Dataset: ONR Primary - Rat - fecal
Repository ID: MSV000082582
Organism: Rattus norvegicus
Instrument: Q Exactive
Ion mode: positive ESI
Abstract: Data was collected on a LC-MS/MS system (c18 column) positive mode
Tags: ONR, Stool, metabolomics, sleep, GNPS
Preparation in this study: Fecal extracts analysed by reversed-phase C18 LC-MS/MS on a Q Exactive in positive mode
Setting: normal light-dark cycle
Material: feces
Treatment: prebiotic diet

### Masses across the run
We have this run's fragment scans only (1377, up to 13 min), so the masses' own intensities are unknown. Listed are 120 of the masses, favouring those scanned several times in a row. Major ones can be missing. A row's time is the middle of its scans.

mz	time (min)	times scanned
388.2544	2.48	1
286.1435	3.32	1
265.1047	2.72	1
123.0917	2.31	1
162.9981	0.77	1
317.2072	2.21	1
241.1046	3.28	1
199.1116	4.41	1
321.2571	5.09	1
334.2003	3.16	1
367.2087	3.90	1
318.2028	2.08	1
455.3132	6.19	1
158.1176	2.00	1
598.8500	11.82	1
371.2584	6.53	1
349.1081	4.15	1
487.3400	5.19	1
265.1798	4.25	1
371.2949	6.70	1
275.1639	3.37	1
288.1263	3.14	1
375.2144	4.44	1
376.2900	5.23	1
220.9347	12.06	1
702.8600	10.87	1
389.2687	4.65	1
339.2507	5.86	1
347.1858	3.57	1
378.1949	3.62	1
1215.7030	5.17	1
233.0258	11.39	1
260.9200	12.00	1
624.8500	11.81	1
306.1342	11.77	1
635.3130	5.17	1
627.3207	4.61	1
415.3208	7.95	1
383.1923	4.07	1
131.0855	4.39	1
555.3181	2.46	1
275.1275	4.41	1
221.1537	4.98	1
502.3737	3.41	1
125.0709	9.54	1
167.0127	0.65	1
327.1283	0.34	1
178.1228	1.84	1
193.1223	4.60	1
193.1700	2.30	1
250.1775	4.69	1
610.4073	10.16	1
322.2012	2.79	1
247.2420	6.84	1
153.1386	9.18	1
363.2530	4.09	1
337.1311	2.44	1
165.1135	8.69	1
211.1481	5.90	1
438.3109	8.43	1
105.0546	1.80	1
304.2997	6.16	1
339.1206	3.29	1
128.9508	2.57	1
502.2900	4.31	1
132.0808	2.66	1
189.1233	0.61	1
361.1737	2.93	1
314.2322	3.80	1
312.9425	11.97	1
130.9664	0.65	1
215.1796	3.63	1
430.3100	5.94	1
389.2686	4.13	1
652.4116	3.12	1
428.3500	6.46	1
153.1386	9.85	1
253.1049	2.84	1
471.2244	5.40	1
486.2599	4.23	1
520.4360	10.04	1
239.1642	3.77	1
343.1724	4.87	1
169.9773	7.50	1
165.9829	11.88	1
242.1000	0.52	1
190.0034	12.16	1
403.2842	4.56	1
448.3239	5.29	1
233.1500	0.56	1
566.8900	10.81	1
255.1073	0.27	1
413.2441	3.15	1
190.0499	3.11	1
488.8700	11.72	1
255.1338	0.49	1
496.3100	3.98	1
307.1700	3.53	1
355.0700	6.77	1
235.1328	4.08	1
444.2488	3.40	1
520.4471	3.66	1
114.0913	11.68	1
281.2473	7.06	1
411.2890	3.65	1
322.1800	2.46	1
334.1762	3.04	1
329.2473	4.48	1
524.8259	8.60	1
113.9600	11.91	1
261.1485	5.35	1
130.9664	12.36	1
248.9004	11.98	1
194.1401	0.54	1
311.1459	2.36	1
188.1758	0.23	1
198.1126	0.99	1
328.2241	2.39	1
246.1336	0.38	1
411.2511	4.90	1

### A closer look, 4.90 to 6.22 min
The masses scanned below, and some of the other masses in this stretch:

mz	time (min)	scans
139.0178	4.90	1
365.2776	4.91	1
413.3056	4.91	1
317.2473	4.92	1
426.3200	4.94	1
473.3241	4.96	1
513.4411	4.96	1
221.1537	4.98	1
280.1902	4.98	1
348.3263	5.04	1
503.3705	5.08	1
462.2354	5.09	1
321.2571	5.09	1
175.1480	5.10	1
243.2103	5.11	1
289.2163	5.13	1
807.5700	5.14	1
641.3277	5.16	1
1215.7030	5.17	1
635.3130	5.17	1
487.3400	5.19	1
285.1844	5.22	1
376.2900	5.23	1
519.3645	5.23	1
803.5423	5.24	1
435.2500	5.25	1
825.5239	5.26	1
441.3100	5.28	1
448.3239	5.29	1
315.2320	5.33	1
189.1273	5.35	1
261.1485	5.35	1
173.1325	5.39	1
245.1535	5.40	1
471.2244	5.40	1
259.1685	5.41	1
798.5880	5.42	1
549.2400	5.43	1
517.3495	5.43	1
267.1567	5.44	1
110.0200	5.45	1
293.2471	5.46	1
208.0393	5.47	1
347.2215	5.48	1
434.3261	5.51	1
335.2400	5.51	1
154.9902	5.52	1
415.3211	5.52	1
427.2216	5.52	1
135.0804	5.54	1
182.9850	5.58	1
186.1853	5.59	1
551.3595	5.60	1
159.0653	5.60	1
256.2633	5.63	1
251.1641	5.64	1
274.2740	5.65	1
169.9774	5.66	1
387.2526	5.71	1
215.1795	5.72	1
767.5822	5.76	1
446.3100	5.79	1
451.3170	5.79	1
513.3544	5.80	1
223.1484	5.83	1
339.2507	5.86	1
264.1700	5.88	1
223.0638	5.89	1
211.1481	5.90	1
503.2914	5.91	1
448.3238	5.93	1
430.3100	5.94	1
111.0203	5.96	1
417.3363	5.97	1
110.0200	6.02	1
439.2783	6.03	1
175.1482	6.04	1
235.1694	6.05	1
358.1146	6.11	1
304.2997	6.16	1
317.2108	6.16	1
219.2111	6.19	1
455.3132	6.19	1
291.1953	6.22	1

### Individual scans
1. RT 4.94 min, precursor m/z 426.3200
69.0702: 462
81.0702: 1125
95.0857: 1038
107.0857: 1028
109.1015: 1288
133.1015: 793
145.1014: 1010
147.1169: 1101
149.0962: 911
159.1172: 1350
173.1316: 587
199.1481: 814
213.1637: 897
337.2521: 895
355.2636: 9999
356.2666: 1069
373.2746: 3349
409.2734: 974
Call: Likely formula C24H40O5 ([M+NH4]+, ion C24H44NO5+). Confidence 0.93. Likely class: Steroids and steroid derivatives.
Assigned peaks: 69.0702 = C5H9+; 81.0702 = C6H9+; 95.0857 = C7H11+; 107.0857 = C8H11+; 109.1015 = C8H13+; 133.1015 = C10H13+; 145.1014 = C11H13+; 147.1169 = C11H15+; 149.0962 = C10H13O+; 159.1172 = C12H15+; 199.1481 = C15H19+; 213.1637 = C16H21+; 337.2521 = C24H33O+; 355.2636 = C24H35O2+; 373.2746 = C24H37O3+

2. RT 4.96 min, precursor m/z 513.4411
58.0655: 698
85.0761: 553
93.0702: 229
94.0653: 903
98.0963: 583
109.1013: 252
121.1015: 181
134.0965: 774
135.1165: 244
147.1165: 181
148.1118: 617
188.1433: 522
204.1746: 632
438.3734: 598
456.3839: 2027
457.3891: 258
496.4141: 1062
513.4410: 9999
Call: Likely formula C33H56N2O2 ([M+H]+, ion C33H57N2O2+). Confidence 0.82.
Assigned peaks: 58.0655 = C3H8N+; 85.0761 = C4H9N2+; 93.0702 = C7H9+; 94.0653 = C6H8N+; 98.0963 = C6H12N+; 109.1013 = C8H13+; 121.1015 = C9H13+; 134.0965 = C9H12N+; 135.1165 = C10H15+; 147.1165 = C11H15+; 148.1118 = C10H14N+; 188.1433 = C13H18N+; 204.1746 = C14H22N+; 438.3734 = C30H48NO+; 456.3839 = C30H50NO2+; 496.4141 = C33H54NO2+; 513.4410 = precursor

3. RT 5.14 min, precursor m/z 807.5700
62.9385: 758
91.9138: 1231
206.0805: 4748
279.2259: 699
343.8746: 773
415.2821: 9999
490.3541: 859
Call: Best ion formula, uncertain: C48H80NaO8+. A better scan would help confirm this. Confidence 0.87.
Assigned peaks: 415.2821 = C24H40NaO4+

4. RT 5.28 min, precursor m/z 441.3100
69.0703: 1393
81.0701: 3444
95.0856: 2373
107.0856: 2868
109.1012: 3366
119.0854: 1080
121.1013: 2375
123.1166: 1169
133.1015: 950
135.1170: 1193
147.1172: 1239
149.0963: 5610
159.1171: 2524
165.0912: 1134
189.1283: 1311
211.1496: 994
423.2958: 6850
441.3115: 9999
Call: Small ions: 159.1171 C12H15+, 149.0963 C10H13O+, 147.1172 C11H15+, 135.1170 C10H15+, 133.1015 C10H13+, 123.1166 C9H15+, 121.1013 C9H13+, 119.0854 C9H11+, 109.1012 C8H13+, 107.0856 C8H11+, 95.0856 C7H11+, 81.0701 C6H9+, 69.0703 C5H9+. No confident formula. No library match.

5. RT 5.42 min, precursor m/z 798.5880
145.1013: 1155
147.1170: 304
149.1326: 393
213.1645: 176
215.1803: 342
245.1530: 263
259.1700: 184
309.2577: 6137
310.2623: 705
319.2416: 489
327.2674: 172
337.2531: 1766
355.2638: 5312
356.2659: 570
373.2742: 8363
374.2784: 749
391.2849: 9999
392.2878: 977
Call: Likely 12-Ketolithocholic acid, CC(CCC(=O)O)C1CCC2C3CCC4CC(O)CCC4(C)C3CC(=O)C12C or a close isomer (C24H38O4, [2M+NH4]+). Confidence 0.77. Likely class: Steroids and steroid derivatives. This ion alone may not settle the call.
Assigned peaks: 145.1013 = C11H13+; 309.2577 = C23H33+; 319.2416 = C24H31+; 337.2531 = C24H33O+; 355.2638 = C24H35O2+; 373.2742 = C24H37O3+; 391.2849 = C24H39O4+

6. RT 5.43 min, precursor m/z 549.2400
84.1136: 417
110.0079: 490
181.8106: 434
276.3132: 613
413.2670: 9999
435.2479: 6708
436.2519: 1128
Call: Formula candidates: C22H37N4O12+, score 0.09. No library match.

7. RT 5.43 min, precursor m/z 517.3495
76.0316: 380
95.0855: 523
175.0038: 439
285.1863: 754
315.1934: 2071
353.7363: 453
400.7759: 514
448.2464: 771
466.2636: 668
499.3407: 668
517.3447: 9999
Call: Precursor loses H2O to 499.3407. Small ions: 95.0855 C7H11+. No confident formula. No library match.

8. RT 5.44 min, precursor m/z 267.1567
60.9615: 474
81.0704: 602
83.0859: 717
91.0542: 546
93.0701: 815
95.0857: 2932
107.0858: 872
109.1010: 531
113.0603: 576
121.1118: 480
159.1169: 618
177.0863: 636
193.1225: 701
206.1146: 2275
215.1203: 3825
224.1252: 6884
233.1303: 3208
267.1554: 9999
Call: Small ions: 113.0603 C6H9O2+, 109.1010 C8H13+, 95.0857 C7H11+, 83.0859 C6H11+, 81.0704 C6H9+. No confident formula. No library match.

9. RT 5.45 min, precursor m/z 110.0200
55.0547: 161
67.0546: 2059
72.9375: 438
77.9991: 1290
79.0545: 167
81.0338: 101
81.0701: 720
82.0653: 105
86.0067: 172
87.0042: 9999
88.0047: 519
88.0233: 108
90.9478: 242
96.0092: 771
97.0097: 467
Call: No confident formula. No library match.

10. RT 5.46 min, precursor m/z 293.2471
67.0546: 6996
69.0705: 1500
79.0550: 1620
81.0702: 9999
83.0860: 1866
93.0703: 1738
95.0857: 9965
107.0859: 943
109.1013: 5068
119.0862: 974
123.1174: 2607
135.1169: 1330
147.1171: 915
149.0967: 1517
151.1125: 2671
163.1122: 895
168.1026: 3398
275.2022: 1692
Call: A weak lead: FA 18:3 methyl ester, C19H32O2, [M+H]+. Confidence 0.58.
Assigned peaks: 67.0546 = C5H7+; 69.0705 = C5H9+; 79.0550 = C6H7+; 81.0702 = C6H9+; 83.0860 = C6H11+; 93.0703 = C7H9+; 95.0857 = C7H11+; 107.0859 = C8H11+; 109.1013 = C8H13+; 119.0862 = C9H11+; 123.1174 = C9H15+; 135.1169 = C10H15+; 147.1171 = C11H15+; 149.0967 = C10H13O+; 151.1125 = C10H15O+; 163.1122 = C11H15O+

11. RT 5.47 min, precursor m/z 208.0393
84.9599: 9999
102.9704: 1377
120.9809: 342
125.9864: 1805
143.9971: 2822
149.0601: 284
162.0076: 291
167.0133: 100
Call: Likely calcium adduct ion: CaC7H10N3O2+. Confidence 0.80.

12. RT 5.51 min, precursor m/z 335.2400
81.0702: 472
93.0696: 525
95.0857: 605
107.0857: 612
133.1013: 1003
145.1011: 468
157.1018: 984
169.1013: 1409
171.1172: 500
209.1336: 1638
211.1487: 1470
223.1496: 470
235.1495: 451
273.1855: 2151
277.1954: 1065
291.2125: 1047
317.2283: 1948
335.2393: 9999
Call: Small ions: 145.1011 C11H13+, 133.1013 C10H13+, 107.0857 C8H11+, 95.0857 C7H11+, 93.0696 C7H9+, 81.0702 C6H9+. No confident formula. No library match.

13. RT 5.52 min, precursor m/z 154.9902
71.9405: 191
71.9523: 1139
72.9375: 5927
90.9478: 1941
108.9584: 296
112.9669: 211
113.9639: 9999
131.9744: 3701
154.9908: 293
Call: Likely inorganic or metal-containing ion. Confidence 0.80.

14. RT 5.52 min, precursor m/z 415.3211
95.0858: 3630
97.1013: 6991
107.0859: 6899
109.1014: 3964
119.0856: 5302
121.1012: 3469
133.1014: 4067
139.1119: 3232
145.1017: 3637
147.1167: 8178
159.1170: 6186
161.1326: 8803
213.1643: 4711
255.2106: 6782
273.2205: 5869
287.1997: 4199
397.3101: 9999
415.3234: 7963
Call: Likely trihydroxycholestanoic acid, CC(CCCC(C)C1CCC2C3C(O)CC4CC(O)CCC4(C)C3CC(O)C12C)C(=O)O or a close isomer (C27H46O5, [M+H-2H2O]+). Confidence 0.79.
Assigned peaks: 95.0858 = C7H11+; 97.1013 = C7H13+; 107.0859 = C8H11+; 109.1014 = C8H13+; 119.0856 = C9H11+; 121.1012 = C9H13+; 133.1014 = C10H13+; 139.1119 = C9H15O+; 145.1017 = C11H13+; 147.1167 = C11H15+; 159.1170 = C12H15+; 161.1326 = C12H17+; 213.1643 = C16H21+; 255.2106 = C19H27+; 273.2205 = C19H29O+; 287.1997 = C19H27O2+; 397.3101 = C27H41O2+; 415.3234 = precursor
Candidates for C27H46O5 [M+H-2H2O]+, with the chance of each: trihydroxycholestanoic acid, CC(CCCC(C)C1CCC2C3C(O)CC4CC(O)CCC4(C)C3CC(O)C12C)C(=O)O, p=0.20; CC(CCCC(C)C1CC(O)C2C3C(O)CC4CC(O)CCC4(C)C3CCC12C)C(=O)O, p=0.06; CCC1C(O)C2C(CC(O)C3(C)C(C(C)CC(C)C(=O)O)CCC23)C2(C)CCC(O)CC12, p=0.04; other, p=0.70

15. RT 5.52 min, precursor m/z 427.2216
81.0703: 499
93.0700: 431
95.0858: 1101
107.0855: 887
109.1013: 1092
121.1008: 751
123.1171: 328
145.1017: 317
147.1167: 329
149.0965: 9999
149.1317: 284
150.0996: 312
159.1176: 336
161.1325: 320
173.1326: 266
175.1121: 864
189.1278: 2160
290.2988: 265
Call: Small ions: 149.0965 C10H13O+, 121.1008 C9H13+, 109.1013 C8H13+, 107.0855 C8H11+, 95.0858 C7H11+. Formula candidates: C24H31N2O5+, score 0.09. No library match.

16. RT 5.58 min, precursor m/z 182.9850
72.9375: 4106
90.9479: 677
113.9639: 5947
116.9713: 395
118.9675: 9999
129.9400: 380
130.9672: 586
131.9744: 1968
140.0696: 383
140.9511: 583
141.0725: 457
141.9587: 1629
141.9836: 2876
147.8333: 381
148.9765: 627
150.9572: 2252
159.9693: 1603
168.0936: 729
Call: Likely inorganic or metal-containing ion. Confidence 0.80.

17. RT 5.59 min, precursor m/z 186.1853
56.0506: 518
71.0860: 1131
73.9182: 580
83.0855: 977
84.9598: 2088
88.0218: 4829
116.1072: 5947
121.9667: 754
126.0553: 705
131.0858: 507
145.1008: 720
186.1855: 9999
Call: Ion formula C11H24NO+; adduct and structure open. A better scan would help confirm this.

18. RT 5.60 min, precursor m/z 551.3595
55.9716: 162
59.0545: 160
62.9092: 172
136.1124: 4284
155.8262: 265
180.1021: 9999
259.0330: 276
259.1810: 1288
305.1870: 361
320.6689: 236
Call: Small ions: 136.1124 C9H14N+. Formula candidates: C32H47N4O4+, score 0.18. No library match.

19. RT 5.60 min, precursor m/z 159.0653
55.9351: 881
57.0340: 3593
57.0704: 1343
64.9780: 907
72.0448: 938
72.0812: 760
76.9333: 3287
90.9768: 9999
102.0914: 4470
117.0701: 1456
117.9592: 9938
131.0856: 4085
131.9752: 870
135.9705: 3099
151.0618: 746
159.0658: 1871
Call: Best ion formula, uncertain: C7H11O4+.

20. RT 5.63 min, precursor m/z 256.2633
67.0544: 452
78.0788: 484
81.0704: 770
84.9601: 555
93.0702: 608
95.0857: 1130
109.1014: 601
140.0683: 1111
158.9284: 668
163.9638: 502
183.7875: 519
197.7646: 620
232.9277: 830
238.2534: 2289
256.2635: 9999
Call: Ion formula C16H34NO+; adduct and structure open. Confidence 0.96.
Assigned peaks: 67.0544 = C5H7+; 81.0704 = C6H9+; 93.0702 = C7H9+; 95.0857 = C7H11+; 109.1014 = C8H13+; 238.2534 = C16H32N+; 256.2635 = precursor

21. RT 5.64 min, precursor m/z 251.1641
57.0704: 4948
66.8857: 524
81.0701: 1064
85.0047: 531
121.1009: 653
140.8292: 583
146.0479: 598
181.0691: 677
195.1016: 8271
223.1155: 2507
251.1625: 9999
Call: Precursor loses C4H8 to 195.1016. Small ions: 121.1009 C9H13+, 81.0701 C6H9+, 57.0704 C4H9+. No confident formula. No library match.

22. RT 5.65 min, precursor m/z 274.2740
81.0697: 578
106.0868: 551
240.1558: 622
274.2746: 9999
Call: Ion formula C16H36NO2+; adduct and structure open. Confidence 0.92.
Assigned peaks: 81.0697 = C6H9+; 106.0868 = C4H12NO2+; 274.2746 = precursor

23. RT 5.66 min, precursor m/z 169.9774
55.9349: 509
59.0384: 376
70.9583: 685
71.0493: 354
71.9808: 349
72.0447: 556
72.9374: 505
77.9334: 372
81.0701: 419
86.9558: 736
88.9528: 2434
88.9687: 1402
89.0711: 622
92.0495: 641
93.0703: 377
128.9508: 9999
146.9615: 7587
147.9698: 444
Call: Likely inorganic or metal-containing ion. Confidence 0.80.

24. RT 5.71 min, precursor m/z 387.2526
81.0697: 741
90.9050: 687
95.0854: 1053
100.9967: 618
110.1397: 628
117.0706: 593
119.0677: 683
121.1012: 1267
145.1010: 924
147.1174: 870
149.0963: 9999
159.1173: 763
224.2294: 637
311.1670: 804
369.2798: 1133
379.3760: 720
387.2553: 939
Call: Best ion formula, uncertain: C24H35O4+. Confidence 0.90.
Assigned peaks: 81.0697 = C6H9+; 95.0854 = C7H11+; 117.0706 = C9H9+; 121.1012 = C9H13+; 145.1010 = C11H13+; 147.1174 = C11H15+; 149.0963 = C10H13O+; 159.1173 = C12H15+; 387.2553 = precursor
Candidates for C24H34O4 [M+H]+, with the chance of each: COC1=CC2=CCC3C(CCC4(C)C3CCC4(OC(C)=O)C(C)=O)C2(C)CC1, p=0.08; CC(=O)OC1CCC2(C)C(CCC3C4CC(C)=C(C(C)=O)C4(C)CC(=O)C32)C1, p=0.08; CC(C=Cc1ccccc1)CC=CC(C)CC1(C)CC(C)C(CC(=O)O)OO1, p=0.04; other, p=0.80

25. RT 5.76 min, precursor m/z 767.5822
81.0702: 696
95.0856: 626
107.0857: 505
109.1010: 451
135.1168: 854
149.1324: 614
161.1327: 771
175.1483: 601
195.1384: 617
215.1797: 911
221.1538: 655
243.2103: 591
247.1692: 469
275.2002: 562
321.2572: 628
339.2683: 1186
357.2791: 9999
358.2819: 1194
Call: [M+H]+ of C48H78O7; a weak lead is CC(CCC(=O)OC1CCC2(C)C(CCC3C2CC(O)C2(C)C(C(C)CCC(=O)O)CCC32)C1)C1CCC2C3CCC4CC(O)CCC4(C)C3CC(O)C12C or something close to it. Confidence 0.51.
Assigned peaks: 81.0702 = C6H9+; 95.0856 = C7H11+; 107.0857 = C8H11+; 109.1010 = C8H13+; 135.1168 = C10H15+; 149.1324 = C11H17+; 161.1327 = C12H17+; 175.1483 = C13H19+; 195.1384 = C12H19O2+; 215.1797 = C16H23+; 221.1538 = C14H21O2+; 243.2103 = C18H27+; 247.1692 = C16H23O2+; 275.2002 = C18H27O2+; 321.2572 = C24H33+; 339.2683 = C24H35O+; 357.2791 = C24H37O2+

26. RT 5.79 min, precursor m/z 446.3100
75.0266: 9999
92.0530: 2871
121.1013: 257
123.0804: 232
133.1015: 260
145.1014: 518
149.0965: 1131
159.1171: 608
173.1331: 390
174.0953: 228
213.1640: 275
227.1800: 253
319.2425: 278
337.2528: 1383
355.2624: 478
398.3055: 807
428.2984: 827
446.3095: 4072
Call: Best ion formula, uncertain: C27H44NO2S+. Confidence 0.51.
Assigned peaks: 75.0266 = C3H7S+; 92.0530 = C3H10NS+; 145.1014 = C11H13+; 149.0965 = C10H13O+; 159.1171 = C12H15+; 337.2528 = C24H33O+; 355.2624 = C24H35O2+; 398.3055 = C26H40NO2+; 428.2984 = C27H42NOS+; 446.3095 = precursor
Candidates for C27H45NO3S [M+H-H2O]+, with the chance of each: CSCCNC(=O)CCC(C)C1CCC2C3C(=O)CC4CC(O)CCC4(C)C3CCC12C (in silico), p=0.14; other, p=0.86

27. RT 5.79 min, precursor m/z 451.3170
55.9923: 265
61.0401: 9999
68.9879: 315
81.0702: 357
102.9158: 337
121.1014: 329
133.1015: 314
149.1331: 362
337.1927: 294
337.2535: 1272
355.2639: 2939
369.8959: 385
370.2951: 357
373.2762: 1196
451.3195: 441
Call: Likely formula C25H42N2O5 ([M+H]+, ion C25H43N2O5+). A better scan would help confirm this. Confidence 0.77.
Assigned peaks: 337.2535 = C24H33O+; 355.2639 = C24H35O2+; 451.3195 = precursor
Candidates for C25H42N2O5 [M+H]+, with the chance of each: CC(CCC(=O)O)C1CCC2C3C(O)CC4CC(NC(N)=O)CCC4(C)C3CC(O)C12C (in silico), p=0.12; other, p=0.88

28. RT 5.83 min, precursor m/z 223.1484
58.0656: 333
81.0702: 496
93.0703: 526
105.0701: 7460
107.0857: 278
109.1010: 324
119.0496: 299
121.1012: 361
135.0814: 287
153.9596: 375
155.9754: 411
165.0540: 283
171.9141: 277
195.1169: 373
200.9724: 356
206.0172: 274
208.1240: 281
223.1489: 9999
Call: Ion formula C17H19+; adduct and structure open. Confidence 0.95.
Assigned peaks: 81.0702 = C6H9+; 93.0703 = C7H9+; 105.0701 = C8H9+; 109.1010 = C8H13+; 121.1012 = C9H13+; 195.1169 = C15H15+; 223.1489 = precursor

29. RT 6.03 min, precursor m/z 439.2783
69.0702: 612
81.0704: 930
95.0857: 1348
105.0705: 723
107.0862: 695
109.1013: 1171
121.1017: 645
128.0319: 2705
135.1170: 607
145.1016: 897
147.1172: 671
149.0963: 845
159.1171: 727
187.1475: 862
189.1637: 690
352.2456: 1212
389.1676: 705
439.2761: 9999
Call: Likely formula C21H40N2O6 ([M+Na]+, ion C21H40N2NaO6+). This ion alone may not settle the call. Confidence 0.93.
Assigned peaks: 69.0702 = C5H9+; 81.0704 = C6H9+; 95.0857 = C7H11+; 105.0705 = C8H9+; 107.0862 = C8H11+; 109.1013 = C8H13+; 121.1017 = C9H13+; 128.0319 = C3H7NNaO3+; 135.1170 = C10H15+; 145.1016 = C11H13+; 147.1172 = C11H15+; 149.0963 = C10H13O+; 159.1171 = C12H15+; 187.1475 = C14H19+; 189.1637 = C14H21+; 352.2456 = C18H35NNaO4+; 439.2761 = precursor

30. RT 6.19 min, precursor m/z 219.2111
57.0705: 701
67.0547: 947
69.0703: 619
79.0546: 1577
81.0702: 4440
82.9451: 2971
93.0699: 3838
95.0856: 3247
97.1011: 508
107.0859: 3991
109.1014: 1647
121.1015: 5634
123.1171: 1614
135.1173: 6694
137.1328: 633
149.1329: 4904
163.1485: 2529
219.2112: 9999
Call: Ion formula C16H27+; adduct and structure open. Confidence 1.00.
Assigned peaks: 57.0705 = C4H9+; 67.0547 = C5H7+; 69.0703 = C5H9+; 79.0546 = C6H7+; 81.0702 = C6H9+; 93.0699 = C7H9+; 95.0856 = C7H11+; 97.1011 = C7H13+; 107.0859 = C8H11+; 109.1014 = C8H13+; 121.1015 = C9H13+; 123.1171 = C9H15+; 135.1173 = C10H15+; 137.1328 = C10H17+; 149.1329 = C11H17+; 163.1485 = C12H19+; 219.2112 = precursor

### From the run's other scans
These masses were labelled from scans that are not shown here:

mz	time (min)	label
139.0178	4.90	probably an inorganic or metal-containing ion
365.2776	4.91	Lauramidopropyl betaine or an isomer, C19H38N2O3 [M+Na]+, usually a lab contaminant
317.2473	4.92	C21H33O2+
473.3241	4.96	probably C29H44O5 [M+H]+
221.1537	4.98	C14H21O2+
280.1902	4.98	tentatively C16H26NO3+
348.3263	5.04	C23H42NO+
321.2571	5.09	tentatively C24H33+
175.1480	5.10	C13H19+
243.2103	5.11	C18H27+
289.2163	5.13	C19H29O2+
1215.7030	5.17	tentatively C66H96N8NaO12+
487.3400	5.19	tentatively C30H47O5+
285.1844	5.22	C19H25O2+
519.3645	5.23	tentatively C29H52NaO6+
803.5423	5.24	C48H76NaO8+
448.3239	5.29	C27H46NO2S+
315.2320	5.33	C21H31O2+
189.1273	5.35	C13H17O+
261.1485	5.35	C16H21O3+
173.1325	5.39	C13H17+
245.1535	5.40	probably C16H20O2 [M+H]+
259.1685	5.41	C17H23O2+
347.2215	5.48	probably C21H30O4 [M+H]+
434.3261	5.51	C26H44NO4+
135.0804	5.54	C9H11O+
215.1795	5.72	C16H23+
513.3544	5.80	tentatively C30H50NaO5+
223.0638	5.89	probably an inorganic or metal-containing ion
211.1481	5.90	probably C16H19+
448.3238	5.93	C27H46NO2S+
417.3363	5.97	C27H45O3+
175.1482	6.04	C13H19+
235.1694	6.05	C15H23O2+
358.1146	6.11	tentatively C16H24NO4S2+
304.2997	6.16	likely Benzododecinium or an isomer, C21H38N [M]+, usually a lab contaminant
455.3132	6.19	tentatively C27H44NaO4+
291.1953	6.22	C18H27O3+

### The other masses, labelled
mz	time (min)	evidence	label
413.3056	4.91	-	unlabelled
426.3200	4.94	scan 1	probably C24H40O5 [M+NH4]+
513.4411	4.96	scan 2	probably C33H56N2O2 [M+H]+
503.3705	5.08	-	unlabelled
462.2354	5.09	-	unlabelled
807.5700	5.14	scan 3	tentatively C48H80NaO8+
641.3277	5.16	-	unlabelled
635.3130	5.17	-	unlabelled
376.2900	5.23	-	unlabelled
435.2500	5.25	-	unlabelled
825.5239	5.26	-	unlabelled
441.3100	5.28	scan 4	unlabelled
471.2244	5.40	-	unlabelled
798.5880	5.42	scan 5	likely 12-Ketolithocholic acid or an isomer, C24H38O4 [2M+NH4]+
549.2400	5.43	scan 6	unlabelled
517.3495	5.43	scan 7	unlabelled
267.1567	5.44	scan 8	unlabelled
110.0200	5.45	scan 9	unlabelled
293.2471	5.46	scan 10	tentatively FA 18:3 methyl ester, C19H32O2 [M+H]+
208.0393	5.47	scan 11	probably a calcium adduct ion
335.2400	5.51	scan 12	unlabelled
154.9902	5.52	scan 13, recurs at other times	probably an inorganic or metal-containing ion (perhaps background, or a peak's tail)
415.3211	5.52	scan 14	likely trihydroxycholestanoic acid or an isomer, C27H46O5 [M+H-2H2O]+
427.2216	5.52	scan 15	unlabelled
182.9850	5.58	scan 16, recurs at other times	probably an inorganic or metal-containing ion (perhaps background, or a peak's tail)
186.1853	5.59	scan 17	probably C11H24NO+
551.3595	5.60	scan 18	unlabelled
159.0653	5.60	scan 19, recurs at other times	tentatively C7H11O4+ (perhaps background, or a peak's tail)
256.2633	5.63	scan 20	C16H34NO+
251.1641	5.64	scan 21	unlabelled
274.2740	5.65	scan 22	C16H36NO2+
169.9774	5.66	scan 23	probably an inorganic or metal-containing ion
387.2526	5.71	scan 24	tentatively C24H35O4+
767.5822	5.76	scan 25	tentatively CC(CCC(=O)OC1CCC2(C)C(CCC3C2CC(O)C2(C)C(C(C)CCC(=O)O)CCC32)C1)C1CCC2C3CCC4CC(O)CCC4(C)C3CC(O)C12C or an isomer, C48H78O7 [M+H]+
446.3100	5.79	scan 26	tentatively C27H44NO2S+
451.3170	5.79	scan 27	probably C25H42N2O5 [M+H]+
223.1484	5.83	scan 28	C17H19+
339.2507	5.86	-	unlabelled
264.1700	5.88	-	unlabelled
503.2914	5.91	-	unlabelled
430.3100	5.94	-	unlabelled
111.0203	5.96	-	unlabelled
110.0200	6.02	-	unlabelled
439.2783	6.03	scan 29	probably C21H40N2O6 [M+Na]+
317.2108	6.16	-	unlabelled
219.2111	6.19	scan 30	C16H27+